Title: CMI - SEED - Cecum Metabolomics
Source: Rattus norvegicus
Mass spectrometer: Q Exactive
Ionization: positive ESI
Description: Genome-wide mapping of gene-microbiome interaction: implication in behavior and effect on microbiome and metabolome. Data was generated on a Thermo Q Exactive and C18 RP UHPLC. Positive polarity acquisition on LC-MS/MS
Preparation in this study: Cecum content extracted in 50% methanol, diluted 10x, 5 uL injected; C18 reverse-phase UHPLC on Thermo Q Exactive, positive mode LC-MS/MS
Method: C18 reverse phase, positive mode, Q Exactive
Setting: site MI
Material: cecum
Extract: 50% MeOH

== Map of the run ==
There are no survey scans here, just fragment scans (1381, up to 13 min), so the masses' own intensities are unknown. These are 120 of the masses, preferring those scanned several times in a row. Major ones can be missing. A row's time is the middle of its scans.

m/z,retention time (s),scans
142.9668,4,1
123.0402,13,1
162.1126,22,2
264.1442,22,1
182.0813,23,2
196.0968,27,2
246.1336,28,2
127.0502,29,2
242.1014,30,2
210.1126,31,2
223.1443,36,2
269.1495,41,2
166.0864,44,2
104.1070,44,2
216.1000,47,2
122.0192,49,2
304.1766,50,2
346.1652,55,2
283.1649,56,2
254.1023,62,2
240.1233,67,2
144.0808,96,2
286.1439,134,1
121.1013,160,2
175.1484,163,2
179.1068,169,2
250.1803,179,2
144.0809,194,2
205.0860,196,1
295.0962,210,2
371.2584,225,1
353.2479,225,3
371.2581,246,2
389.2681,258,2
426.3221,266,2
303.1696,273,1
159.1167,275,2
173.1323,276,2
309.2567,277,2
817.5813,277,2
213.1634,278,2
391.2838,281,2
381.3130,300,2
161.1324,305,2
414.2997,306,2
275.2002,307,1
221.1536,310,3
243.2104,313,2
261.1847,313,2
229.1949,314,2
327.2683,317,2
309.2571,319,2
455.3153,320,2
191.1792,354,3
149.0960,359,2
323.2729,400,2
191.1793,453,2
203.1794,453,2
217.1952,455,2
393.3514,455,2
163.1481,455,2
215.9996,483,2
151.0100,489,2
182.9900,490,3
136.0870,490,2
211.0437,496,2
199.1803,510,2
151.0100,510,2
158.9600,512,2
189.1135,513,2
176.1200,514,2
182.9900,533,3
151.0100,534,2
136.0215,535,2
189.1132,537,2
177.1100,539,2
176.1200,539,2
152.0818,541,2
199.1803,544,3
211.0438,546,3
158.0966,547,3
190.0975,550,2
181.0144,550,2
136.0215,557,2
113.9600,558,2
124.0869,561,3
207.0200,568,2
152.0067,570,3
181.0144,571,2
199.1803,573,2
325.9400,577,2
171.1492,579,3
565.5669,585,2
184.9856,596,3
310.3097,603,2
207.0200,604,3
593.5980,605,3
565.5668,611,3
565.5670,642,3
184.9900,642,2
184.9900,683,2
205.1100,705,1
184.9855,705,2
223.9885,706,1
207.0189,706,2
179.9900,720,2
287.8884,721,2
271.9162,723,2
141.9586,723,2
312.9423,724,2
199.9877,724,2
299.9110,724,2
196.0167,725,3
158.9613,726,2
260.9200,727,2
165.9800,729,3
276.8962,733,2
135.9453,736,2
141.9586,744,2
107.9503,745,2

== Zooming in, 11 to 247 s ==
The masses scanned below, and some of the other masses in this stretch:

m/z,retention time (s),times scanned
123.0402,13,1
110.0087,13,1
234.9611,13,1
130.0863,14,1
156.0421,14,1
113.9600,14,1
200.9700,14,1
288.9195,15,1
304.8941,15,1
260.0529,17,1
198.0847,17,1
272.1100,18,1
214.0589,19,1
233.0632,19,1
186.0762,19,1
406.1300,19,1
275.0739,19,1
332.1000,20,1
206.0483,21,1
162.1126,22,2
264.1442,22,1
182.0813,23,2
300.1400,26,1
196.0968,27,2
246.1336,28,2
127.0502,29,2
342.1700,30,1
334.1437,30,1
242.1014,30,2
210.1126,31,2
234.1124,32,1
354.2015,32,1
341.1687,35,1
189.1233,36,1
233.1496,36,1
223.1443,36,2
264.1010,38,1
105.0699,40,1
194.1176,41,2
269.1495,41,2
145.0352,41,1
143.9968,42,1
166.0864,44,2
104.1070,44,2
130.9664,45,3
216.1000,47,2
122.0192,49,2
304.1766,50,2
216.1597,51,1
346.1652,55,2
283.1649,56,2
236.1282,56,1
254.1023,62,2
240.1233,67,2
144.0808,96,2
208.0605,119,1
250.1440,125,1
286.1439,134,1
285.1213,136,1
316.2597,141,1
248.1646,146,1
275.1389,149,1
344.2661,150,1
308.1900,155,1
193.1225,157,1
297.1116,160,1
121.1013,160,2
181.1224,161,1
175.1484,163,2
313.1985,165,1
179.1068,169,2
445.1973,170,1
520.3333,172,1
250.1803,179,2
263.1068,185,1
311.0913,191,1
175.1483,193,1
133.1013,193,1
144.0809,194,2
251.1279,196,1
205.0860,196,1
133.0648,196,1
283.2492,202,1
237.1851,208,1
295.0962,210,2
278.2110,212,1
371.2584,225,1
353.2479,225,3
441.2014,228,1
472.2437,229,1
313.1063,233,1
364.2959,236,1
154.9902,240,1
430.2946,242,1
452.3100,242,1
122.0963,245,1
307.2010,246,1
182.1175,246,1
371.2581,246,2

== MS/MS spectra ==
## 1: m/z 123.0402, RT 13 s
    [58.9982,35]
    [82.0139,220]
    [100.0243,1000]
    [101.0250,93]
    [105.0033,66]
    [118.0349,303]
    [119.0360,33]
Likely magnesium adduct ion: MgC4H7N2O+. (p = 0.89)

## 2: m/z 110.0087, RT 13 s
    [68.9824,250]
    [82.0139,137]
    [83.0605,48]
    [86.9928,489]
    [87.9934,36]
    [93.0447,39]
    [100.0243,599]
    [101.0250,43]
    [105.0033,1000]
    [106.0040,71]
Likely magnesium adduct ion: MgC3H4NO2+. (p = 0.96)

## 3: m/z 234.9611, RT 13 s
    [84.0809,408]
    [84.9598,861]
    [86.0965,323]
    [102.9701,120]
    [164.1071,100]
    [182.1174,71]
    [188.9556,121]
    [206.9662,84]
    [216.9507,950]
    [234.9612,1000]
Reads as inorganic or metal-containing ion. A better scan would help confirm this. (p = 0.78)

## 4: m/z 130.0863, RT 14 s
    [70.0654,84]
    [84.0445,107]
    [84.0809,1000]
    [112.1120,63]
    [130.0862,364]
[M+H]+ of C6H11NO2; best candidate, uncertain: Pipecolic acid, O=C(O)C1CCCCN1. (p = 0.68).
Peak formulas, by exact mass:
  m/z 130.0862 precursor
  m/z 84.0809 C5H10N+ (loss of CH2O2)
  m/z 84.0445 C4H6NO+ (loss of C2H6O)
  m/z 70.0654 C4H8N+ (loss of C2H4O2)
Candidates for C6H11NO2 [M+H]+, with the chance of each:
  0.68 Pipecolic acid, O=C(O)C1CCCCN1
  0.32 something else

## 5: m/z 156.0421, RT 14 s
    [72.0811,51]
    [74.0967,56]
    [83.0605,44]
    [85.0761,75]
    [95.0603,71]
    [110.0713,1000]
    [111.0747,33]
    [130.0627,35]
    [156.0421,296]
Reads as inorganic or metal-containing ion. A better scan would help confirm this. (p = 0.78)

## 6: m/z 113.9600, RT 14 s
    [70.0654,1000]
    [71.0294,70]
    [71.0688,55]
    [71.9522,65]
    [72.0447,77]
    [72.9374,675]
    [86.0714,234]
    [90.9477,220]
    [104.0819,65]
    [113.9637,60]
Reads as inorganic or metal-containing ion. A better scan would help confirm this. (p = 0.78)

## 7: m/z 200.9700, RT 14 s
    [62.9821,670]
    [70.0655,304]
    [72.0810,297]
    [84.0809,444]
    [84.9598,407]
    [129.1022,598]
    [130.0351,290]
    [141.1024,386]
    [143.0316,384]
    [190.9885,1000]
No confident match or formula.

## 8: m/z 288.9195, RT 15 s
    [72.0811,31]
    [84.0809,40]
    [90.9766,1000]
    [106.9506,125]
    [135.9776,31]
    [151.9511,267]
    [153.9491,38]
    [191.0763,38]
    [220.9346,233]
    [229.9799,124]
Reads as inorganic or metal-containing ion. (p = 0.80)

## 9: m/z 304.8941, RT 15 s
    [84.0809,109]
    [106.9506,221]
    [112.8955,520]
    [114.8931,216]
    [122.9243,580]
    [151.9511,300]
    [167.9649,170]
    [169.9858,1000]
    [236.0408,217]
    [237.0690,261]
Reads as inorganic or metal-containing ion. (p = 0.80)

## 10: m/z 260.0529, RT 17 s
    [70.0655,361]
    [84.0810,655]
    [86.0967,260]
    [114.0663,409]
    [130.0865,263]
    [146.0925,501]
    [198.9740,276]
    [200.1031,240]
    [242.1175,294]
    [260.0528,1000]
Ion formula probably C11H11NNaO5+. This ion alone may not settle the call.

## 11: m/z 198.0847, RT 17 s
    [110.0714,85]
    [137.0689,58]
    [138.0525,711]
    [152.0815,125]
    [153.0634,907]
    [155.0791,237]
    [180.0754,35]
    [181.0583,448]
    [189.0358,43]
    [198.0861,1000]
Neutral formula C6H13N3O3 ([M+Na]+); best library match Citrulline, SMILES NC(=O)NCCCC(N)C(=O)O.
Peak formulas, by exact mass:
  m/z 198.0861 precursor
  m/z 181.0583 C6H10N2NaO3+ (loss of NH3)
  m/z 155.0791 C5H12N2NaO2+ (loss of HNCO)
  m/z 153.0634 C5H10N2NaO2+ (loss of CH3NO)
  m/z 138.0525 C5H9NNaO2+ (loss of CH4N2O)
  m/z 137.0689 C5H10N2NaO+ (loss of CH3NO2)

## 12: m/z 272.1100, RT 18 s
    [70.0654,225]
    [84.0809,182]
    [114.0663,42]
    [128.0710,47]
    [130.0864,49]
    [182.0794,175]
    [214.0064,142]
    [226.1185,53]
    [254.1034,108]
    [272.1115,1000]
Ion formula probably C10H19NNaO6+. This ion alone may not settle the call. (p = 0.81).
Peak formulas, by exact mass:
  m/z 272.1115 precursor
  m/z 182.0794 C7H13NNaO3+ (loss of C3H6O3)
  m/z 130.0864 C6H12NO2+
  m/z 128.0710 C6H10NO2+
  m/z 84.0809 C5H10N+
  m/z 70.0654 C4H8N+

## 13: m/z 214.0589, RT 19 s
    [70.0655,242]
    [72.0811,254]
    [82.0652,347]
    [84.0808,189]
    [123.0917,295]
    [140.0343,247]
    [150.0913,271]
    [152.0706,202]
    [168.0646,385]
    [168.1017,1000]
Comes out with scan 11, and together they fit one molecule, C6H13N3O3, as [M+Na]+ there and [M+K]+ here. The ion is then C6H13KN3O3+.

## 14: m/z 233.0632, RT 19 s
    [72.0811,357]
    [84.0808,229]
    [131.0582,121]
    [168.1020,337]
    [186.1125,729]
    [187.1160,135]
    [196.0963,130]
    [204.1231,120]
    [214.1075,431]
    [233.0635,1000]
Unassigned.

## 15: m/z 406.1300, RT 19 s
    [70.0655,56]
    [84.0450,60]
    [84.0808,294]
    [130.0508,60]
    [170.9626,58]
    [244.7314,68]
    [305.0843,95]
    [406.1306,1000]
Ion formula probably C14H25NNaO11+. A better scan would help confirm this. (p = 0.79).
Peak formulas, by exact mass:
  m/z 406.1306 precursor
  m/z 305.0843 C10H18NaO9+
  m/z 130.0508 C5H8NO3+
  m/z 84.0808 C5H10N+
  m/z 84.0450 C4H6NO+
  m/z 70.0655 C4H8N+
Candidates for C14H25NO11 [M+Na]+, with the chance of each:
  0.22 Glycan Lacto-N-biose, CC(=O)NC1C(O)OC(CO)C(O)C1OC1OC(CO)C(O)C(O)C1O
  0.08 beta-GalpNAc-(1->2)-Galp, CC(=O)NC1C(OC2C(O)OC(CO)C(O)C2O)OC(CO)C(O)C1O
  0.06 GlcNAcbeta1-3Galbeta, CC(=O)NC1C(OC2C(O)C(O)OC(CO)C2O)OC(CO)C(O)C1O
  0.05 Gal.beta.1-4GlcNAc, CC(=O)NC1C(O)OC(CO)C(OC2OC(CO)C(O)C(O)C2O)C1O
  0.03 CC(=O)NC1C(OCC(=O)C(O)C(O)C(O)CO)OC(CO)C(O)C1O
  0.56 something else

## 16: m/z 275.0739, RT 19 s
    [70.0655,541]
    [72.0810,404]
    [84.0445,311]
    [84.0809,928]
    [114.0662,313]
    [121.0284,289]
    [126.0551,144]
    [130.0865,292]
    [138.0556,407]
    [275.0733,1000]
By mass alone: 138.0556 C7H8NO2+, 126.0551 C6H8NO2+, 114.0662 C4H8N3O+, 84.0809 C5H10N+, 84.0445 C4H6NO+, 72.0810 C4H10N+, 70.0655 C4H8N+. Commonly read as 84.0809 (lysine or pipecolate immonium), 84.0445 (glutamate or glutamine fragment), 70.0655 (proline immonium), though other structures fit.

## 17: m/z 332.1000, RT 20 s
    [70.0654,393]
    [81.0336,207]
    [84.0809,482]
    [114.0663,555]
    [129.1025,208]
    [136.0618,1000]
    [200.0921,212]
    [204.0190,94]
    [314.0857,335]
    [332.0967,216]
By mass alone: 136.0618 C5H6N5+, 129.1025 C6H13N2O+, 114.0663 C4H8N3O+, 84.0809 C5H10N+, 81.0336 C5H5O+, 70.0654 C4H8N+. Commonly read as 136.0618 (protonated adenine), 84.0809 (lysine or pipecolate immonium), 70.0654 (proline immonium), though other structures fit. Candidate ion formulas, none certain: C14H14N5O5+ 0.18.

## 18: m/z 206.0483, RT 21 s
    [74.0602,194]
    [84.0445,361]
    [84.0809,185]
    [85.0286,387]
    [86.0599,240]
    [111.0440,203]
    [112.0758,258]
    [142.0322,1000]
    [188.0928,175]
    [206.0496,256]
Ion C7H12NO4S+, likely [M+H]+ of C7H11NO4S; structure open. (p = 0.91). Class: Carboxylic acids and derivatives.
Peak formulas, by exact mass:
  m/z 206.0496 precursor
  m/z 142.0322 C6H8NOS+ (loss of CH2O2 + H2O)
  m/z 112.0758 C6H10NO+ (loss of CH2O3S)
  m/z 111.0440 C6H7O2+ (loss of CH5NO2S)
  m/z 86.0599 C4H8NO+
  m/z 85.0286 C4H5O2+
  m/z 84.0809 C5H10N+
  m/z 84.0445 C4H6NO+
  m/z 74.0602 C3H8NO+
Candidates for C7H11NO4S [M+H]+, with the chance of each:
  0.40 4-[[(1R)-1-carboxy-2-sulfanylethyl]amino]but-2-enoic acid, O=C(O)C=CCNC(CS)C(=O)O
  0.30 4-[(2R)-2-amino-2-carboxyethyl]sulfanylbut-2-enoic acid, NC(CSCC=CC(=O)O)C(=O)O
  0.04 C=C(CSCC(N)C(=O)O)C(=O)O
  0.26 something else

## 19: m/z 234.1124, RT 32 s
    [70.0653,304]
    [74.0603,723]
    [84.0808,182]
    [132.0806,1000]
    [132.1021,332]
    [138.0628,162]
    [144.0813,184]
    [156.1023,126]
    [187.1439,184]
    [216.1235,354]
Composition C13H16NO3+; not identified further. (p = 0.99).
Peak formulas, by exact mass:
  m/z 144.0813 C10H10N+ (loss of C3H6O3)
  m/z 132.0806 C9H10N+
  m/z 84.0808 C5H10N+
  m/z 74.0603 C3H8NO+
  m/z 70.0653 C4H8N+

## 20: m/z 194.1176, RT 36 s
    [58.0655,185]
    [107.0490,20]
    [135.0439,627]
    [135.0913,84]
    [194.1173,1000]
[M]+ of C11H16NO2; best candidate, uncertain: (4-carboxyphenyl)methyl-trimethylazanium, C[N+](C)(C)Cc1ccc(C(=O)O)cc1. (p = 0.57).
Peak formulas, by exact mass:
  m/z 194.1173 precursor
  m/z 135.0439 C8H7O2+ (loss of C3H9N)
  m/z 58.0655 C3H8N+
Candidates for C11H16NO2 [M]+, with the chance of each:
  0.57 (4-carboxyphenyl)methyl-trimethylazanium, C[N+](C)(C)Cc1ccc(C(=O)O)cc1
  0.06 (3-carboxyphenyl)methyl-trimethylazanium, C[N+](C)(C)Cc1cccc(C(=O)O)c1
  0.37 something else

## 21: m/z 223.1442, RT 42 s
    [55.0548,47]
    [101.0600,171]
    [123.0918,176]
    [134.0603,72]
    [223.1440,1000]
Ion formula probably C12H19N2O2+. (p = 0.51).
Peak formulas, by exact mass:
  m/z 223.1440 precursor
  m/z 134.0603 C8H8NO+ (loss of C4H11NO)
  m/z 123.0918 C7H11N2+
  m/z 101.0600 C5H9O2+
  m/z 55.0548 C4H7+
Candidates for C12H19N2O2 [M]+, with the chance of each:
  0.12 CN(C)c1cc[n+](CCCCC(=O)O)cc1 (in silico)
  0.88 something else

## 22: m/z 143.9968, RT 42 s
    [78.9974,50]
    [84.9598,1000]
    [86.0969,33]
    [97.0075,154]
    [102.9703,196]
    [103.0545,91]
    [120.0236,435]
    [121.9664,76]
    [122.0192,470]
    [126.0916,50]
Reads as inorganic or metal-containing ion. A better scan would help confirm this. (p = 0.78)

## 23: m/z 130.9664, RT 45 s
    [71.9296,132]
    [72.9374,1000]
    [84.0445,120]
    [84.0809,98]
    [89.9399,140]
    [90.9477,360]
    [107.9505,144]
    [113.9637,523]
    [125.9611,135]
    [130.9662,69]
Reads as inorganic or metal-containing ion. (p = 0.80)

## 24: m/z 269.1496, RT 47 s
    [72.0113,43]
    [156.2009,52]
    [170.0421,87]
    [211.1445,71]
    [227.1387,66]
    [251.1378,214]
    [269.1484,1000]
Ion formula probably C13H21N2O4+. A better scan would help confirm this.

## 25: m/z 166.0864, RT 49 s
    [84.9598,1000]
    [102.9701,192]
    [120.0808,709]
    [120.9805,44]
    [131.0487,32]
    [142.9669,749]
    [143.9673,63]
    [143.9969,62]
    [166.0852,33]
Composition C9H12NO2+; not identified further. Some main peaks are unassigned, so the spectrum may be mixed.

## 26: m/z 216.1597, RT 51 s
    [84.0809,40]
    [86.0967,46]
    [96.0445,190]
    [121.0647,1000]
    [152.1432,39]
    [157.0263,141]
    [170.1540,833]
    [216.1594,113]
Ion C11H22NO3+, likely [M+H]+ of C11H21NO3; structure open. (p = 0.94). Class: Carboxylic acids and derivatives.
Peak formulas, by exact mass:
  m/z 216.1594 precursor
  m/z 170.1540 C10H20NO+ (loss of CH2O2)
  m/z 121.0647 C8H9O+
  m/z 96.0445 C5H6NO+
  m/z 86.0967 C5H12N+
Candidates for C11H21NO3 [M+H]+, with the chance of each:
  0.11 CCC(C)C(NC(C)CC(C)=O)C(=O)O
  0.07 O=C(O)C1(NCCCCCO)CCCC1 (in silico)
  0.82 something else

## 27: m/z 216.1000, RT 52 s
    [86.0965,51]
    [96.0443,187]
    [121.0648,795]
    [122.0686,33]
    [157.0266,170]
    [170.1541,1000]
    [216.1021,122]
Ion formula probably C11H15NNaO2+. A better scan would help confirm this. (p = 0.67).
Peak formulas, by exact mass:
  m/z 157.0266 C8H6NaO2+ (loss of C3H9N)
  m/z 121.0648 C8H9O+ (loss of C3H6NNaO)
  m/z 96.0443 C5H6NO+
  m/z 86.0965 C5H12N+

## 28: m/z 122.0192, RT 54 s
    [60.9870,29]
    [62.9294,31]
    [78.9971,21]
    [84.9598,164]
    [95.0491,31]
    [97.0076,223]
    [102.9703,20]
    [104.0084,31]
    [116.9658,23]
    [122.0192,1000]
Precursor loses H2O to 104.0084.

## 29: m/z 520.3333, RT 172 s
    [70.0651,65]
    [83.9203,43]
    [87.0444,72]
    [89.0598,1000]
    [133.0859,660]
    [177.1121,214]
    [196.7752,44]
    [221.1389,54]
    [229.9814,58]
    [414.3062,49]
Composition C22H50NO12+; not identified further. (p = 0.98). Class: Organooxygen compounds.
Peak formulas, by exact mass:
  m/z 221.1389 C10H21O5+
  m/z 177.1121 C8H17O4+
  m/z 133.0859 C6H13O3+
  m/z 89.0598 C4H9O2+
  m/z 87.0444 C4H7O2+

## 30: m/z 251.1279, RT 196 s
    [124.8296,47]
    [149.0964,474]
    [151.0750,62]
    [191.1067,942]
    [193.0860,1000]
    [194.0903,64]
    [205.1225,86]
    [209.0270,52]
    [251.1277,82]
Ion C14H19O4+, likely [M+H]+ of C14H18O4; structure open. (p = 0.95).
Peak formulas, by exact mass:
  m/z 251.1277 precursor
  m/z 205.1225 C13H17O2+ (loss of CH2O2)
  m/z 193.0860 C11H13O3+ (loss of C3H6O)
  m/z 191.1067 C12H15O2+ (loss of C2H4O2)
  m/z 151.0750 C9H11O2+
  m/z 149.0964 C10H13O+

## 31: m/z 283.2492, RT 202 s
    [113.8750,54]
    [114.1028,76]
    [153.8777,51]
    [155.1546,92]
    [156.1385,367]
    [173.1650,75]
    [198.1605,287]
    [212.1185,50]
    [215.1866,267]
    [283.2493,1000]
Ion C15H31N4O+, likely [M+H]+ of C15H30N4O; structure open. (p = 0.97).
Peak formulas, by exact mass:
  m/z 283.2493 precursor
  m/z 215.1866 C10H23N4O+ (loss of C5H8)
  m/z 198.1605 C10H20N3O+ (loss of C5H11N)
  m/z 173.1650 C9H21N2O+
  m/z 156.1385 C9H18NO+
  m/z 155.1546 C9H19N2+
  m/z 114.1028 C5H12N3+

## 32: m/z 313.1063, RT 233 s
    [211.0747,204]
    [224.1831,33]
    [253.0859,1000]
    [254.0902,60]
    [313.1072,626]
Ion formula probably C18H17O5+. (p = 0.63).
Peak formulas, by exact mass:
  m/z 313.1072 precursor
  m/z 253.0859 C16H13O3+ (loss of C2H4O2)
  m/z 211.0747 C14H11O2+
Candidates for C18H16O5 [M+H]+, with the chance of each:
  0.26 Combretastatin D-1, O=C1CCc2ccc(O)c(c2)Oc2ccc(cc2)C2OC2CO1
  0.04 O=C1CCc2ccc(O)c(c2)Oc2cccc(c2)C2OC2CO1
  0.70 something else

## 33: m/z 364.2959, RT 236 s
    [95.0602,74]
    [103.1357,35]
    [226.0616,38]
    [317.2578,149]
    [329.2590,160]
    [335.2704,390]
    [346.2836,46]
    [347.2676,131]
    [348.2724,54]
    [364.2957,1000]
Composition C21H38N3O2+; not identified further. (p = 0.99).
Peak formulas, by exact mass:
  m/z 364.2957 precursor
  m/z 335.2704 C20H35N2O2+ (loss of CH3N)
  m/z 329.2590 C21H33N2O+ (loss of H2O + NH3)
  m/z 317.2578 C20H33N2O+ (loss of CH5NO)
  m/z 95.0602 C5H7N2+

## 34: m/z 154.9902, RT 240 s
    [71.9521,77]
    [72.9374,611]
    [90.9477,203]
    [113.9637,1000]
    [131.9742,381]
Reads as inorganic or metal-containing ion. (p = 0.80)

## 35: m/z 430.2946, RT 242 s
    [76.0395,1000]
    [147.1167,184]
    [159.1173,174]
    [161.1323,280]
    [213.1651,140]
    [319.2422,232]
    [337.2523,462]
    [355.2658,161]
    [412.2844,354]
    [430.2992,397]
Composition C26H40NO4+; not identified further. (p = 1.00).
Peak formulas, by exact mass:
  m/z 430.2992 precursor
  m/z 412.2844 C26H38NO3+ (loss of H2O)
  m/z 337.2523 C24H33O+ (loss of C2H7NO3)
  m/z 319.2422 C24H31+
  m/z 161.1323 C12H17+
  m/z 159.1173 C12H15+
  m/z 147.1167 C11H15+
  m/z 76.0395 C2H6NO2+

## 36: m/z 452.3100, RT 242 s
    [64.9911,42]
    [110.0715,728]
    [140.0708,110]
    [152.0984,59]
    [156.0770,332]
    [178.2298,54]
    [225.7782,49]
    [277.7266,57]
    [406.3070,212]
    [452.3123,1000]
Ion C24H42N3O5+, likely [M+H]+ of C24H41N3O5; structure open. (p = 0.74).
Peak formulas, by exact mass:
  m/z 452.3123 precursor
  m/z 406.3070 C23H40N3O3+ (loss of CH2O2)
  m/z 156.0770 C6H10N3O2+
  m/z 140.0708 C7H10NO2+
  m/z 110.0715 C5H8N3+
Candidates for C24H41N3O5 [M+H]+, with the chance of each:
  0.22 O=C(O)CCCCCCCCCCCCCCCCC(=O)NC(Cc1cnc[nH]1)C(=O)O (in silico)
  0.78 something else

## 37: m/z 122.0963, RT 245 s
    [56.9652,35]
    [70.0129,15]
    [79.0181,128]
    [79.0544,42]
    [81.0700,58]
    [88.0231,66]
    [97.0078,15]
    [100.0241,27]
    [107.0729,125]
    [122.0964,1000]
Composition C8H12N+; not identified further.

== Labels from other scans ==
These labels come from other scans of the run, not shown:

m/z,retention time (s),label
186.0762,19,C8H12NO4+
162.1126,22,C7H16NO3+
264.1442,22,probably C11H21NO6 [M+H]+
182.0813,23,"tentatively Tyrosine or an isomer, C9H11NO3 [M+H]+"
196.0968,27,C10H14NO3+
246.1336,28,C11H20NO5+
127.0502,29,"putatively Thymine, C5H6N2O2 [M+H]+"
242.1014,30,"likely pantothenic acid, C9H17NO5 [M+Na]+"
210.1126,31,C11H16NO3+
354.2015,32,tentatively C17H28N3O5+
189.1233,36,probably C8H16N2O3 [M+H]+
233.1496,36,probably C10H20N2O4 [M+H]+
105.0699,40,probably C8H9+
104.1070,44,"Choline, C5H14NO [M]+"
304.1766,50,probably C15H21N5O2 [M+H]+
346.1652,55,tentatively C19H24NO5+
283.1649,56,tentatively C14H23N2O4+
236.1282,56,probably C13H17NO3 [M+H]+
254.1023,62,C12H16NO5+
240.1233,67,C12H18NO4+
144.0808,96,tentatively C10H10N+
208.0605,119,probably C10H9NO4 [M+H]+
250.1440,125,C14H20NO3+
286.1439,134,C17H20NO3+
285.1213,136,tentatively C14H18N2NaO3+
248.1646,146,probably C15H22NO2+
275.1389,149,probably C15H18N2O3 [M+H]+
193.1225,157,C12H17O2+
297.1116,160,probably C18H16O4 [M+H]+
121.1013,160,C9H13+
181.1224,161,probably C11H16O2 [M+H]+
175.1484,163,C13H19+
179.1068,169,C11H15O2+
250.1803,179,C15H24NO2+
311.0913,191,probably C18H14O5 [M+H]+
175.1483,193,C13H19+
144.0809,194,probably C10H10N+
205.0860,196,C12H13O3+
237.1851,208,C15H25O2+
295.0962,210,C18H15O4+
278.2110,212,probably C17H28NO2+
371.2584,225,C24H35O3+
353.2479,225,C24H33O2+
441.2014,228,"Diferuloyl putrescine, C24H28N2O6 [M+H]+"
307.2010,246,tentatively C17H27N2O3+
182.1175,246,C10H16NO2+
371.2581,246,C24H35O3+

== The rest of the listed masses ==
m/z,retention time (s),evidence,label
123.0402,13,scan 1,probably a magnesium adduct ion
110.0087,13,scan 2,probably a magnesium adduct ion
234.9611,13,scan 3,probably an inorganic or metal-containing ion
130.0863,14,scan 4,"tentatively Pipecolic acid, C6H11NO2 [M+H]+"
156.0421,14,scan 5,probably an inorganic or metal-containing ion
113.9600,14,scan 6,probably an inorganic or metal-containing ion
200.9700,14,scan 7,unknown
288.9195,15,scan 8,probably an inorganic or metal-containing ion
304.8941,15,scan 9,probably an inorganic or metal-containing ion
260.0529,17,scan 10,tentatively C11H11NNaO5+
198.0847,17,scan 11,"putatively Citrulline, C6H13N3O3 [M+Na]+"
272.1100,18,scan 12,tentatively C10H19NNaO6+
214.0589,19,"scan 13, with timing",probably [M+K]+ of the molecule that gives 198.0847 (putatively Citrulline)
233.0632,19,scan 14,unknown
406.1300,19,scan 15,tentatively C14H25NNaO11+
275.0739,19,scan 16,unknown
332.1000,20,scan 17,unknown
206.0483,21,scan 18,probably C7H11NO4S [M+H]+
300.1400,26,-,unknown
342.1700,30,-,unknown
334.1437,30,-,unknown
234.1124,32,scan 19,C13H16NO3+
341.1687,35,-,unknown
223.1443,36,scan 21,tentatively C12H19N2O2+
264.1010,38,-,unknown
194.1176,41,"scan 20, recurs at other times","tentatively (4-carboxyphenyl)methyl-trimethylazanium, C11H16NO2 [M]+, usually a lab contaminant (perhaps background, or a peak's tail)"
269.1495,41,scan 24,tentatively C13H21N2O4+
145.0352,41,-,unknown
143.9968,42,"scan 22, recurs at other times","probably an inorganic or metal-containing ion (perhaps background, or a peak's tail)"
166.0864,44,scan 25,probably C9H12NO2+ (the spectrum may be mixed)
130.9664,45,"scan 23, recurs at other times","probably an inorganic or metal-containing ion (perhaps background, or a peak's tail)"
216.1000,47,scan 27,tentatively C11H15NNaO2+
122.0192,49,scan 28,unknown
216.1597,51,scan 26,probably C11H21NO3 [M+H]+
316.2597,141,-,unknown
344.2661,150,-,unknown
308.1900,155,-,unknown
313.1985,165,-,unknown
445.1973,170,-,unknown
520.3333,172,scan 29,C22H50NO12+
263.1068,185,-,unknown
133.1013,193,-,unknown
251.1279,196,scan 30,probably C14H18O4 [M+H]+
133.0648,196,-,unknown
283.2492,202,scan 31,probably C15H30N4O [M+H]+
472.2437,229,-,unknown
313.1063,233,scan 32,tentatively C18H17O5+
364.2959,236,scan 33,C21H38N3O2+
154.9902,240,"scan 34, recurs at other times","probably an inorganic or metal-containing ion (perhaps background, or a peak's tail)"
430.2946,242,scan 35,C26H40NO4+
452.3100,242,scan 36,probably C24H41N3O5 [M+H]+
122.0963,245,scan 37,probably C8H12N+

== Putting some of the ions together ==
- At 17 s, 2 masses probably come from one molecule, putatively Citrulline (C6H13N3O3): 198.0847 [M+Na]+ and 214.0589 [M+K]+.